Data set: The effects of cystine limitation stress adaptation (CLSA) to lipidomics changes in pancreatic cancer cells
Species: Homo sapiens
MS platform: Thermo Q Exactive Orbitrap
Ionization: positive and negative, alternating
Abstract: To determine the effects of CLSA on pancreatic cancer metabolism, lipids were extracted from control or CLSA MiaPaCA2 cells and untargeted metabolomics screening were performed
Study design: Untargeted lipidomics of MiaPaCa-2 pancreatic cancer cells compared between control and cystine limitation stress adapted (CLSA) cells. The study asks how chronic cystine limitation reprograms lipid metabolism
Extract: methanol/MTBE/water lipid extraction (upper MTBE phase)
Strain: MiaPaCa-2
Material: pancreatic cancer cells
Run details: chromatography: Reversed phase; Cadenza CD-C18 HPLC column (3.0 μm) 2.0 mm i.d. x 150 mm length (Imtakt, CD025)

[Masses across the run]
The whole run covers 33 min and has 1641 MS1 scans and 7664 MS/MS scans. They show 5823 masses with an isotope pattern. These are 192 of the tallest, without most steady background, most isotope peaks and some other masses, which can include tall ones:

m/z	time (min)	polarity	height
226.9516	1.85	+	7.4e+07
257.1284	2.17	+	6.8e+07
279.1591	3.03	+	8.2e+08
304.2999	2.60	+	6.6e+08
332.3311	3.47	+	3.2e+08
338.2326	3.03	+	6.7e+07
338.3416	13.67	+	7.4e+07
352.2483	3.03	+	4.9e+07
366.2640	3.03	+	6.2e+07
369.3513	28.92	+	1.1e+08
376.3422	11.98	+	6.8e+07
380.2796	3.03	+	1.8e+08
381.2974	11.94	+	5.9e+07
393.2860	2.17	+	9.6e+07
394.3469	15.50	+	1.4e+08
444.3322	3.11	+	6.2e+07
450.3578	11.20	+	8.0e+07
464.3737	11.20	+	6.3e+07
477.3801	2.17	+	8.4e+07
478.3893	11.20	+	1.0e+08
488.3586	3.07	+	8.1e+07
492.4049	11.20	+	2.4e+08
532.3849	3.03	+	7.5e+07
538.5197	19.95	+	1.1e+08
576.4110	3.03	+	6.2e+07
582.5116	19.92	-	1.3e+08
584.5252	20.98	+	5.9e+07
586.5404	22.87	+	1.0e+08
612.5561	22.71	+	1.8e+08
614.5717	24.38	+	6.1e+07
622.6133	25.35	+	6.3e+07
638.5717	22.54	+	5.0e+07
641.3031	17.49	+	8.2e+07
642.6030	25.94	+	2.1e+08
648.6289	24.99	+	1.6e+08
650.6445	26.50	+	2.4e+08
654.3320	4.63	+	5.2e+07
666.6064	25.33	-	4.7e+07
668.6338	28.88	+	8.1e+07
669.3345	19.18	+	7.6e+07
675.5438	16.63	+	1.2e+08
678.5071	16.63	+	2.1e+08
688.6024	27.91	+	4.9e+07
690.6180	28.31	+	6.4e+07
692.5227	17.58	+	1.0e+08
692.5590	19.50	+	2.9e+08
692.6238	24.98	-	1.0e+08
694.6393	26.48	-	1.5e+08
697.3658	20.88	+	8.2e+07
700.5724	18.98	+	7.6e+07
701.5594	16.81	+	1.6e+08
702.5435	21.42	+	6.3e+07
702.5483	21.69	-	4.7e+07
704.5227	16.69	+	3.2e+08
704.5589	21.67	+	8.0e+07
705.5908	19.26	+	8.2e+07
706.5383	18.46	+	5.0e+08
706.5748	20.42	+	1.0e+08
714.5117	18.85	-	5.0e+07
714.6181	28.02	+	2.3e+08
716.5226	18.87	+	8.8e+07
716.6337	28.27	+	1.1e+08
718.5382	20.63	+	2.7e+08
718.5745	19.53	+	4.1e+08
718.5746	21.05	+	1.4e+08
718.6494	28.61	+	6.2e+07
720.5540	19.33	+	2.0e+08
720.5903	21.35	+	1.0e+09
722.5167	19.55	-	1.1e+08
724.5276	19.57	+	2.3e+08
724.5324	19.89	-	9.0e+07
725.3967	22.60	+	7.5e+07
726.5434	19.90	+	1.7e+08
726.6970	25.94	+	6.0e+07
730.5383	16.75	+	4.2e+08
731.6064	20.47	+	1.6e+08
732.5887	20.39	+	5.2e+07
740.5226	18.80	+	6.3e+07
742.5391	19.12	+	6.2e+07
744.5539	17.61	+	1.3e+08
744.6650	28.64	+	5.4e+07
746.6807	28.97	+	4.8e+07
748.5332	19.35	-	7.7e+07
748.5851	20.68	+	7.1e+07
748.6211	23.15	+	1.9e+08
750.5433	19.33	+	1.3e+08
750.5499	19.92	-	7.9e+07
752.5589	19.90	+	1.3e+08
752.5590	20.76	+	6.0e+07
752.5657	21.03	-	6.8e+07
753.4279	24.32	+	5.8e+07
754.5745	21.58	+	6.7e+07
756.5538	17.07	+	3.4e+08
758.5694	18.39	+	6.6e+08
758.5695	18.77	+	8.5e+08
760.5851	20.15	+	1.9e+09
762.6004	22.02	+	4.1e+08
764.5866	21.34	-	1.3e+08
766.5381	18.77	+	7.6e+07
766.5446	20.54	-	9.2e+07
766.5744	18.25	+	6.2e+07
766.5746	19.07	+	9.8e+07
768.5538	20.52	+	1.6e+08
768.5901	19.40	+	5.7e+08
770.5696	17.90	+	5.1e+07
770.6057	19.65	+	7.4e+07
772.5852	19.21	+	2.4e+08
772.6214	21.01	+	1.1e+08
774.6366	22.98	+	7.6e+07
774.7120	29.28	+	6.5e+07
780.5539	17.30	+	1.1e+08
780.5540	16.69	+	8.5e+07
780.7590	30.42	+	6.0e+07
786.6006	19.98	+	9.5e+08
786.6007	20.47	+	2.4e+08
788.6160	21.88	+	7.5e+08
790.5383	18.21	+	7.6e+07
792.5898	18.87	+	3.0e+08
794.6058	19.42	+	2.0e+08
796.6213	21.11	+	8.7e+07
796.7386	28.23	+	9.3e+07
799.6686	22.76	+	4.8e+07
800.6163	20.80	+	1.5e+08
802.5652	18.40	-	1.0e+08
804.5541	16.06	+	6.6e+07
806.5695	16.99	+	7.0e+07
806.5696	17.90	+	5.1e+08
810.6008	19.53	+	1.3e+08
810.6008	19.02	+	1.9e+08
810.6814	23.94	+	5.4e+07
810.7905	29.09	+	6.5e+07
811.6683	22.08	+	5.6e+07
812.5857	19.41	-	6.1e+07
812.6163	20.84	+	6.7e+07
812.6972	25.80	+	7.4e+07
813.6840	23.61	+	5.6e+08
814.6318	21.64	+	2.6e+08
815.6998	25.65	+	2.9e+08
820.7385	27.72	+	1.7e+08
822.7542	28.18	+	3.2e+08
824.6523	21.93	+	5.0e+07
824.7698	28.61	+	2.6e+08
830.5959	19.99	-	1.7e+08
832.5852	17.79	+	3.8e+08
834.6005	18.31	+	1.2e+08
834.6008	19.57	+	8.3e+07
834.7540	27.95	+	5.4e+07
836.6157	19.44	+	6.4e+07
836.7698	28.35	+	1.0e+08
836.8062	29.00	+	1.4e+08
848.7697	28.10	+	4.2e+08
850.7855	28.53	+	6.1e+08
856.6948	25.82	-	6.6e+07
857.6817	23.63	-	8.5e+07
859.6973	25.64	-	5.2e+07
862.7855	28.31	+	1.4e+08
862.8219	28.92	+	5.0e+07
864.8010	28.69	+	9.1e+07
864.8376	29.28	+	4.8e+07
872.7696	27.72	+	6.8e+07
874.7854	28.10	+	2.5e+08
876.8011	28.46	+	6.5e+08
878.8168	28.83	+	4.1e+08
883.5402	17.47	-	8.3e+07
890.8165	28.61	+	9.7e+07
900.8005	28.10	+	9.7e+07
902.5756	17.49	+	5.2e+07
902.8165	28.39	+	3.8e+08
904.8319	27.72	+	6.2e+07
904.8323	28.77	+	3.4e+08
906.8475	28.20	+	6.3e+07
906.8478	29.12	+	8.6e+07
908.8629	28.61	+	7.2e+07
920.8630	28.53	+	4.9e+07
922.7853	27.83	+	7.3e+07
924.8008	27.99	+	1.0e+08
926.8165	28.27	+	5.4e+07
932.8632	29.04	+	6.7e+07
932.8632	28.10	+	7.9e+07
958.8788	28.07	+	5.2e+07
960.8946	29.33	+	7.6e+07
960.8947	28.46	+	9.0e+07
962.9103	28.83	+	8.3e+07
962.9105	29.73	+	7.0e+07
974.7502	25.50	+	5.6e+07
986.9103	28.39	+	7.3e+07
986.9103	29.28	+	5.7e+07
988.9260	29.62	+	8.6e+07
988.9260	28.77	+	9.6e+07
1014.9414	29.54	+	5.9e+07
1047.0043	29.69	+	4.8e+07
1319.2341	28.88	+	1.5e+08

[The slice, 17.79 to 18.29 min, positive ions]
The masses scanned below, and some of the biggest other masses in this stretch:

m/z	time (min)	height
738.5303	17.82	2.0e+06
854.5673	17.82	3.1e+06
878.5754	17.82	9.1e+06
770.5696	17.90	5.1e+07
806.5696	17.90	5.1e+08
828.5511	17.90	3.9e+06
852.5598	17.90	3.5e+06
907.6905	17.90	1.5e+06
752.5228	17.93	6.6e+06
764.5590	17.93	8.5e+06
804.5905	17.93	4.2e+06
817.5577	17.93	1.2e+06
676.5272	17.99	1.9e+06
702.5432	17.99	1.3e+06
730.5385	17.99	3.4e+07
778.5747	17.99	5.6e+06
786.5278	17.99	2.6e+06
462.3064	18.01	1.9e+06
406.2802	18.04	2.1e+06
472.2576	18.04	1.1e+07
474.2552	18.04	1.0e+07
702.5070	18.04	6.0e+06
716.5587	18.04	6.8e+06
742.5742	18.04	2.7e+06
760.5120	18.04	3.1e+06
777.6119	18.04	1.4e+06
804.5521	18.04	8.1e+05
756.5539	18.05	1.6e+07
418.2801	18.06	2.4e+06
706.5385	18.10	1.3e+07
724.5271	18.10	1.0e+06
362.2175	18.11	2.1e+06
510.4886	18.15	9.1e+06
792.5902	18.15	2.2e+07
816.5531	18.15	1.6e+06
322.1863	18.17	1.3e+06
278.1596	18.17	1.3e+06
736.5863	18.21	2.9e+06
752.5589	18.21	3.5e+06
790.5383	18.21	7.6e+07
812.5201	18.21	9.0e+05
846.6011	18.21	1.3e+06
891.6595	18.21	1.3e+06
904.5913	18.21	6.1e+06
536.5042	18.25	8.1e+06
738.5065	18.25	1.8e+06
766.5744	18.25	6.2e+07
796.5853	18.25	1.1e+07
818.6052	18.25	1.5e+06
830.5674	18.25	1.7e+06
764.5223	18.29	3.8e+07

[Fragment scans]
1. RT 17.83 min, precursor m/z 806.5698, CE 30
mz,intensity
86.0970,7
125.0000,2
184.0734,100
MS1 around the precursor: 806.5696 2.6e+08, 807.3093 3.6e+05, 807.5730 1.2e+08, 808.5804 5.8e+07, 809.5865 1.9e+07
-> [M+H]+ of PC 38:6, C46H80NO8P. Confidence 0.98.
Peak assignments: 184.0734 C5H15NO4P+; 86.0970 C5H12N+

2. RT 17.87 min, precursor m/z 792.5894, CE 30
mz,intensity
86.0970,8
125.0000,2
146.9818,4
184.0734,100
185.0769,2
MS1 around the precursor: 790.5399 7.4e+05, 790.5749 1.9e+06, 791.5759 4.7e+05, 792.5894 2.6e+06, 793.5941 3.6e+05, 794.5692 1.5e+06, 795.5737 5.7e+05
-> [M+H]+ of PC O-38:6, C46H82NO7P. Confidence 0.94.
Peak assignments: 184.0734 C5H15NO4P+; 86.0970 C5H12N+

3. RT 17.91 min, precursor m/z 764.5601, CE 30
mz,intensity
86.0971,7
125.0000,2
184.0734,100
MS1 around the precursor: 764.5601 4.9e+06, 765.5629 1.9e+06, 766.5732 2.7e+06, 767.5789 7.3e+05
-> Level 3: PC O-36:6 | C44H78NO7P | [M+H]+.
Peak assignments: 184.0734 C5H15NO4P+; 86.0971 C5H12N+

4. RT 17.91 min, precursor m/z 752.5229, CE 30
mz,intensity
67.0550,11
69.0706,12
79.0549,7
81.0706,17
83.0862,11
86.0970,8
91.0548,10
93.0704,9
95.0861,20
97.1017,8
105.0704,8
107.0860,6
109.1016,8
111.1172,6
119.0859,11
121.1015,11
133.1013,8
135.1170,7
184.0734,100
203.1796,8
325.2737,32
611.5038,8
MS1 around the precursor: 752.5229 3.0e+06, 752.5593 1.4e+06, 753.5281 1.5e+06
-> Ion formula C42H75NO8P+; adduct and structure open. Confidence 0.98. Likely class: Glycerophospholipids.
Peak assignments: 611.5038 C40H67O4+; 325.2737 C20H37O3+; 203.1796 C15H23+; 184.0734 C5H15NO4P+; 135.1170 C10H15+; 133.1013 C10H13+; 121.1015 C9H13+; 119.0859 C9H11+; 111.1172 C8H15+; 109.1016 C8H13+; 107.0860 C8H11+; 105.0704 C8H9+; 97.1017 C7H13+; 95.0861 C7H11+; 93.0704 C7H9+; 91.0548 C7H7+; 86.0970 C5H12N+; 83.0862 C6H11+; 81.0706 C6H9+; 79.0549 C6H7+; 69.0706 C5H9+; 67.0550 C5H7+

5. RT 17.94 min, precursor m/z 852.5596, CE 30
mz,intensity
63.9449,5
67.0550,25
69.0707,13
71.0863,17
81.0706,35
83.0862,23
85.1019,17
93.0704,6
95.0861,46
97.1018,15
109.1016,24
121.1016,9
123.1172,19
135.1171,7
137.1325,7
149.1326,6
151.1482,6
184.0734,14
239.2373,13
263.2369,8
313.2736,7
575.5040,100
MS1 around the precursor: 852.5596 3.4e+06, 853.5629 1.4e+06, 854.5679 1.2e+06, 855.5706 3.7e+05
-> Lipid: PI 34:2 (C43H79O13P, [M+NH4]+).
Peak assignments: 575.5040 C37H67O4+; 313.2736 C19H37O3+; 263.2369 C18H31O+; 239.2373 C16H31O+; 151.1482 C11H19+; 149.1326 C11H17+; 137.1325 C10H17+; 135.1171 C10H15+; 123.1172 C9H15+; 121.1016 C9H13+; 109.1016 C8H13+; 97.1018 C7H13+; 95.0861 C7H11+; 93.0704 C7H9+; 85.1019 C6H13+; 83.0862 C6H11+; 81.0706 C6H9+; 71.0863 C5H11+; 69.0707 C5H9+; 67.0550 C5H7+

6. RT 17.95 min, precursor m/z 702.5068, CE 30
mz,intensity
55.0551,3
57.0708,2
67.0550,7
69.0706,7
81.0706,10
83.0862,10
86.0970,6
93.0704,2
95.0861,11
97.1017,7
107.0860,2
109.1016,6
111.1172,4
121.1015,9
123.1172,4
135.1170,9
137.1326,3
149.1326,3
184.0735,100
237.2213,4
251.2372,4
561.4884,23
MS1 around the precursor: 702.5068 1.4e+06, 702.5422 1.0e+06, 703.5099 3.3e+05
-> Ion formula C38H73NO8P+; adduct and structure open. Confidence 1.00.
Peak assignments: 561.4884 C36H65O4+; 184.0735 C5H15NO4P+; 135.1170 C10H15+; 123.1172 C9H15+; 121.1015 C9H13+; 111.1172 C8H15+; 109.1016 C8H13+; 97.1017 C7H13+; 95.0861 C7H11+; 86.0970 C5H12N+; 83.0862 C6H11+; 81.0706 C6H9+; 69.0706 C5H9+; 67.0550 C5H7+

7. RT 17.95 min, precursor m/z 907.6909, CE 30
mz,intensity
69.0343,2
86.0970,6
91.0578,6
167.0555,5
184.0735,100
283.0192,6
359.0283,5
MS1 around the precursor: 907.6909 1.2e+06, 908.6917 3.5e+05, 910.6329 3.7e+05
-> Tentatively the lipid PC 44:6 (C52H92NO8P, [M+NH4]+). Confidence 0.65.
Peak assignments: 184.0735 C5H15NO4P+; 86.0970 C5H12N+

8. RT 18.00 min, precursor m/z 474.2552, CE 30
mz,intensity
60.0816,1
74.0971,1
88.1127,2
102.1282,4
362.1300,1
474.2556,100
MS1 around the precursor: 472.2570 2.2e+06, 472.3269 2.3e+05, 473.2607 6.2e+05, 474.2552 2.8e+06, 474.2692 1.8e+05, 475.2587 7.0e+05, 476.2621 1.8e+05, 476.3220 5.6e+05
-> Precursor ion composition C19H40NO12+; no structure assigned.
Peak assignments: 474.2556 precursor; 362.1300 C11H24NO12+

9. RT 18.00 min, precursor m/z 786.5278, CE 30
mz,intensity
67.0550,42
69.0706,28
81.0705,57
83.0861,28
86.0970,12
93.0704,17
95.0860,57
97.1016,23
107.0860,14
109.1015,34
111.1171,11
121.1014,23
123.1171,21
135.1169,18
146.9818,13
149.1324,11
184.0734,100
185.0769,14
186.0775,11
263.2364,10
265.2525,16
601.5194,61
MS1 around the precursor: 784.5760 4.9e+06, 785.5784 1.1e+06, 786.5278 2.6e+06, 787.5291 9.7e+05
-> Likely formula C42H76NO10P ([M+H]+, ion C42H77NO10P+). Confidence 0.95. Likely class: Glycerophospholipids.
Peak assignments: 601.5194 C39H69O4+; 265.2525 C18H33O+; 263.2364 C18H31O+; 184.0734 C5H15NO4P+; 149.1324 C11H17+; 135.1169 C10H15+; 123.1171 C9H15+; 121.1014 C9H13+; 111.1171 C8H15+; 109.1015 C8H13+; 107.0860 C8H11+; 97.1016 C7H13+; 95.0860 C7H11+; 93.0704 C7H9+; 86.0970 C5H12N+; 83.0861 C6H11+; 81.0705 C6H9+; 69.0706 C5H9+; 67.0550 C5H7+

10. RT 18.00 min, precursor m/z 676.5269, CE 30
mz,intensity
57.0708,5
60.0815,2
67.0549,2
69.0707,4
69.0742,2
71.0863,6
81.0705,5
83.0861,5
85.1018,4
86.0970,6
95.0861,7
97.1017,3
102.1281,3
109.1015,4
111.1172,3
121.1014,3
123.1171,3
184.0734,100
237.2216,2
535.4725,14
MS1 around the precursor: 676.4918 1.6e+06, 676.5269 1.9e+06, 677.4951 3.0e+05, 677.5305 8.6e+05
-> [M+H]+ of PC O-29:1, C37H74NO7P (rule-based lipid annotation).
Peak assignments: 535.4725 C34H63O4+; 184.0734 C5H15NO4P+; 109.1015 C8H13+; 95.0861 C7H11+; 86.0970 C5H12N+; 83.0861 C6H11+; 81.0705 C6H9+; 71.0863 C5H11+; 57.0708 C4H9+

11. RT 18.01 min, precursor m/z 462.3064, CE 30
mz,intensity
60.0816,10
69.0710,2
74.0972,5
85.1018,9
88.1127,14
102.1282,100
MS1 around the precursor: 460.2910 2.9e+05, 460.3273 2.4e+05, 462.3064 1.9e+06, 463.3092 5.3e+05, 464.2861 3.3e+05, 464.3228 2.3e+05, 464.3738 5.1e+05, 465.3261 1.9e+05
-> Low-mass fragments fit 102.1282 C6H16N+, 88.1127 C5H14N+, 85.1018 C6H13+, 74.0972 C4H12N+, 60.0816 C3H10N+. Tentative formulas, best first: C23H44NO8+, score 0.85.

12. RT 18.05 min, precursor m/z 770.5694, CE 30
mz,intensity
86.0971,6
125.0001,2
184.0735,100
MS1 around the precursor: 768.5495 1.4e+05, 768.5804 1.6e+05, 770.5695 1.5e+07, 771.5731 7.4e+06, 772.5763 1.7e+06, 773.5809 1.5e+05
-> Likely formula C43H80NO8P ([M+H]+, ion C43H81NO8P+). Confidence 0.98. Likely class: Glycerophospholipids.
Peak assignments: 184.0735 C5H15NO4P+; 86.0971 C5H12N+

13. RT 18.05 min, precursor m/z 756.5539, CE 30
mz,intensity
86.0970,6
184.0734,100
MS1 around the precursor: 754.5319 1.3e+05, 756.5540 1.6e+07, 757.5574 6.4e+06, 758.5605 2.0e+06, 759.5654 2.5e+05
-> Likely formula C42H78NO8P ([M+H]+, ion C42H79NO8P+). Confidence 0.93.
Peak assignments: 184.0734 C5H15NO4P+; 86.0970 C5H12N+

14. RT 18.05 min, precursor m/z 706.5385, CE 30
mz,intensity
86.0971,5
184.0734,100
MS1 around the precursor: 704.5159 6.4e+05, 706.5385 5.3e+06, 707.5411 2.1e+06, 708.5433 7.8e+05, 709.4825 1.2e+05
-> [M+H]+ of PC 30:0, C38H76NO8P. Confidence 0.93.
Peak assignments: 184.0734 C5H15NO4P+; 86.0971 C5H12N+

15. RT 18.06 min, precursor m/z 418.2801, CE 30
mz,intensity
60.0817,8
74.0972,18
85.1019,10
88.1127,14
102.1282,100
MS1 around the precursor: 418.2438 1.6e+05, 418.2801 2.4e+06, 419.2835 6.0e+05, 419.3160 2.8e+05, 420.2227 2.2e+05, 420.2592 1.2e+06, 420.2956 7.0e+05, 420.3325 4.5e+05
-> Tentative composition C21H40NO7+. This spectrum alone may not be enough to confirm it. Confidence 0.54.
Peak assignments: 85.1019 C6H13+

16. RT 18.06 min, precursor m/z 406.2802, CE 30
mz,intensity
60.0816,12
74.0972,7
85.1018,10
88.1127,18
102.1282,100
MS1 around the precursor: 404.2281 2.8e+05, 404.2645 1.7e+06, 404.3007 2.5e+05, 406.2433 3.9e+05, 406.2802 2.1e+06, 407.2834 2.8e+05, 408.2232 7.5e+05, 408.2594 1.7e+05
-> Low-mass fragments fit 102.1282 C6H16N+, 88.1127 C5H14N+, 85.1018 C6H13+, 74.0972 C4H12N+. Tentative formulas, best first: C20H40NO7+, score 0.90.

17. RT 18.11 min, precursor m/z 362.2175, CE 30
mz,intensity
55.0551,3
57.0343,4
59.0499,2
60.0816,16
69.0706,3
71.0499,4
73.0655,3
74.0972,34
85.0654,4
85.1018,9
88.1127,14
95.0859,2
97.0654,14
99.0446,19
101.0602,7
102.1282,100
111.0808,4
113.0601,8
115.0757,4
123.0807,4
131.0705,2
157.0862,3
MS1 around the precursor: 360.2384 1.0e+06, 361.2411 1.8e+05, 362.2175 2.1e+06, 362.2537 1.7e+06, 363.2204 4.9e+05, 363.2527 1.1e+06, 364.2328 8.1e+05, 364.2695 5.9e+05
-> Tentative composition C17H32NO7+. Confidence 0.88.
Peak assignments: 113.0601 C6H9O2+; 101.0602 C5H9O2+; 99.0446 C5H7O2+; 97.0654 C6H9O+; 85.1018 C6H13+; 71.0499 C4H7O+; 57.0343 C3H5O+

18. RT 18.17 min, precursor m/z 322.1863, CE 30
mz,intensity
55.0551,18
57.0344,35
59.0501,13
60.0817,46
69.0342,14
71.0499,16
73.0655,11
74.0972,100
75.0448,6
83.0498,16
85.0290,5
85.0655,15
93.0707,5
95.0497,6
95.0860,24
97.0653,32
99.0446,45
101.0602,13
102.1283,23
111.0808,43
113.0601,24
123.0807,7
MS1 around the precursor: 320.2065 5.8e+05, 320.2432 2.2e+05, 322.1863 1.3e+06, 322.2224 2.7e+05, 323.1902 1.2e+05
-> Tentative composition C14H28NO7+. Confidence 0.76.
Peak assignments: 123.0807 C8H11O+; 113.0601 C6H9O2+; 111.0808 C7H11O+; 101.0602 C5H9O2+; 99.0446 C5H7O2+; 97.0653 C6H9O+; 95.0860 C7H11+; 95.0497 C6H7O+; 93.0707 C7H9+; 85.0655 C5H9O+; 85.0290 C4H5O2+; 83.0498 C5H7O+; 75.0448 C3H7O2+; 73.0655 C4H9O+; 71.0499 C4H7O+; 69.0342 C4H5O+; 59.0501 C3H7O+; 57.0344 C3H5O+; 55.0551 C4H7+

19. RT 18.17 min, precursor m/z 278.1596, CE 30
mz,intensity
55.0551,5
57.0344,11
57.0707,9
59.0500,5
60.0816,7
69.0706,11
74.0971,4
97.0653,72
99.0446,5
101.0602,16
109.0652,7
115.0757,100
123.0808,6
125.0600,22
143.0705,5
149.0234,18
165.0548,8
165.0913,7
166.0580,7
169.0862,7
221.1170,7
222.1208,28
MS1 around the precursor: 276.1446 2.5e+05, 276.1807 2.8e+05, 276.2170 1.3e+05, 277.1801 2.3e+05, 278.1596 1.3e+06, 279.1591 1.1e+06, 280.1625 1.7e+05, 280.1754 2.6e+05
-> Likely formula C12H20O6 ([M+NH4]+, ion C12H24NO6+). Confidence 0.80.
Peak assignments: 169.0862 C9H13O3+; 165.0913 C10H13O2+; 165.0548 C9H9O3+; 149.0234 C8H5O3+; 143.0705 C7H11O3+; 125.0600 C7H9O2+; 123.0808 C8H11O+; 115.0757 C6H11O2+; 109.0652 C7H9O+; 101.0602 C5H9O2+; 99.0446 C5H7O2+; 97.0653 C6H9O+; 69.0706 C5H9+; 59.0500 C3H7O+; 57.0707 C4H9+; 57.0344 C3H5O+; 55.0551 C4H7+

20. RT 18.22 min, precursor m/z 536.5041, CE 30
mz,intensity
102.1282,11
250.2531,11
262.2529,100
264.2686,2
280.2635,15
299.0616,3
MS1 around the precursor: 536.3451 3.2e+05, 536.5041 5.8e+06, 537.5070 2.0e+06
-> Tentatively the lipid Cer 34:2;O2 (C34H65NO3, [M+H]+). Confidence 0.52.
Peak assignments: 280.2635 C18H34NO+; 262.2529 C18H32N+; 250.2531 C17H32N+; 102.1282 C6H16N+

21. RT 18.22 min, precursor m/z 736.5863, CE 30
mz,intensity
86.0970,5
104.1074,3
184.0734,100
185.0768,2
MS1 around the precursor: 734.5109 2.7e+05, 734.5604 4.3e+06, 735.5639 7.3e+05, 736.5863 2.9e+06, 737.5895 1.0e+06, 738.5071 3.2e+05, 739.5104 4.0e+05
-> Tentatively the lipid PC O-32:0;O (C40H82NO8P, [M+H]+). Confidence 0.82.
Peak assignments: 184.0734 C5H15NO4P+; 86.0970 C5H12N+

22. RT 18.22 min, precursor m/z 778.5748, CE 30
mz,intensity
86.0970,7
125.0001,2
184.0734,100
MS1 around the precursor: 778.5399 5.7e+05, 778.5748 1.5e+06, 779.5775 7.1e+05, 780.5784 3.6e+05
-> Tentative composition C45H81NO7P+. Confidence 0.81.
Peak assignments: 184.0734 C5H15NO4P+; 86.0970 C5H12N+

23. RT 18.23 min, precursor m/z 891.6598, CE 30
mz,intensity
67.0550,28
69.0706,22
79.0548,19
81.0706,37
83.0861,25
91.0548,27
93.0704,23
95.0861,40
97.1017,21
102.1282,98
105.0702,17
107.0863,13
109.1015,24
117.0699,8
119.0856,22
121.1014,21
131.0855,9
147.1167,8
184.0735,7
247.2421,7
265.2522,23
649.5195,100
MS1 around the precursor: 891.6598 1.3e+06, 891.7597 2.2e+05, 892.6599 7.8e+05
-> Likely the lipid PE 46:7 (C51H88NO8P, [M+NH4]+). Confidence 0.77.
Peak assignments: 265.2522 C18H33O+; 247.2421 C18H31+; 184.0735 C5H15NO4P+; 147.1167 C11H15+; 131.0855 C10H11+; 121.1014 C9H13+; 119.0856 C9H11+; 117.0699 C9H9+; 109.1015 C8H13+; 107.0863 C8H11+; 105.0702 C8H9+; 102.1282 C6H16N+; 97.1017 C7H13+; 95.0861 C7H11+; 93.0704 C7H9+; 91.0548 C7H7+; 83.0861 C6H11+; 81.0706 C6H9+; 79.0548 C6H7+; 69.0706 C5H9+; 67.0550 C5H7+

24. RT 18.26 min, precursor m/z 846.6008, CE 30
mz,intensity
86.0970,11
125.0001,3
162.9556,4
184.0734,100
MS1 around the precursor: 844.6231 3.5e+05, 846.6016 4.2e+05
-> Tentative composition C49H85NO8P+. Confidence 0.82.
Peak assignments: 184.0734 C5H15NO4P+; 86.0970 C5H12N+

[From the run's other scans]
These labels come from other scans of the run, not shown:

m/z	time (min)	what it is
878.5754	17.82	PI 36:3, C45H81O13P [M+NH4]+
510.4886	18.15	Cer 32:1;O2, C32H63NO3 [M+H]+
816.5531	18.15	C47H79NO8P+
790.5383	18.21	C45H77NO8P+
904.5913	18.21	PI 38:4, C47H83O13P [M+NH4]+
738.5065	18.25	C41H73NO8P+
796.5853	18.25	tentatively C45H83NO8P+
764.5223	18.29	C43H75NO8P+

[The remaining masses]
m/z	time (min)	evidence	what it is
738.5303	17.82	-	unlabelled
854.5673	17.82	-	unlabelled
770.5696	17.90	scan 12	probably C43H80NO8P [M+H]+
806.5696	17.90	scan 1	PC 38:6, C46H80NO8P [M+H]+
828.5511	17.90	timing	probably [M+Na]+ of the molecule that gives 806.5696 (PC 38:6)
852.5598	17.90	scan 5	PI 34:2, C43H79O13P [M+NH4]+
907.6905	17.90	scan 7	tentatively PC 44:6, C52H92NO8P [M+NH4]+
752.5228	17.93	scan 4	C42H75NO8P+
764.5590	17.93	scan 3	PC O-36:6, C44H78NO7P [M+H]+
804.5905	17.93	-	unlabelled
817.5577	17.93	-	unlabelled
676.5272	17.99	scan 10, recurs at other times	PC O-29:1, C37H74NO7P [M+H]+ (perhaps background, or a peak's tail)
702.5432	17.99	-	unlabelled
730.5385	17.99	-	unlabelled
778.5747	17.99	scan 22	tentatively C45H81NO7P+
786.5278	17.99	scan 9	probably C42H76NO10P [M+H]+
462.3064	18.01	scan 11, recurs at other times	unlabelled (perhaps background, or a peak's tail)
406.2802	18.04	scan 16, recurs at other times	unlabelled (perhaps background, or a peak's tail)
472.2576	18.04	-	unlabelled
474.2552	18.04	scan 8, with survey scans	probably an isotope peak of 472.2576, and not the ion that its scan alone suggests
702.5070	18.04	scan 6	C38H73NO8P+
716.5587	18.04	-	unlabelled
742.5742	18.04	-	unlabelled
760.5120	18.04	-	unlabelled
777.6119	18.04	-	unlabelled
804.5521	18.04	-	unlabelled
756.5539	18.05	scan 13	probably C42H78NO8P [M+H]+
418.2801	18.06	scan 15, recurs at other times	tentatively C21H40NO7+ (perhaps background, or a peak's tail)
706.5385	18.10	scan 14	PC 30:0, C38H76NO8P [M+H]+
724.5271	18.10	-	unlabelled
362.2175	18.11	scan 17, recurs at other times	tentatively C17H32NO7+ (perhaps background, or a peak's tail)
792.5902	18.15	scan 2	PC O-38:6, C46H82NO7P [M+H]+
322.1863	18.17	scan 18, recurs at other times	tentatively C14H28NO7+ (perhaps background, or a peak's tail)
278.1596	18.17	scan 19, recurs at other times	probably C12H20O6 [M+NH4]+ (perhaps background, or a peak's tail)
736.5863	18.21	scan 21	tentatively PC O-32:0;O, C40H82NO8P [M+H]+
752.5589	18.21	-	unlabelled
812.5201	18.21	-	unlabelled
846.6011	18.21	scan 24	tentatively C49H85NO8P+
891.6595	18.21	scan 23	likely PE 46:7, C51H88NO8P [M+NH4]+
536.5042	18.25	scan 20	tentatively Cer 34:2;O2, C34H65NO3 [M+H]+
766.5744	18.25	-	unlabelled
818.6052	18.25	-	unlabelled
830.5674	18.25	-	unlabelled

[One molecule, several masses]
- At 17.90 min, 2 masses probably come from one molecule, PC 38:6 (C46H80NO8P): 806.5696 [M+H]+ and 828.5511 [M+Na]+.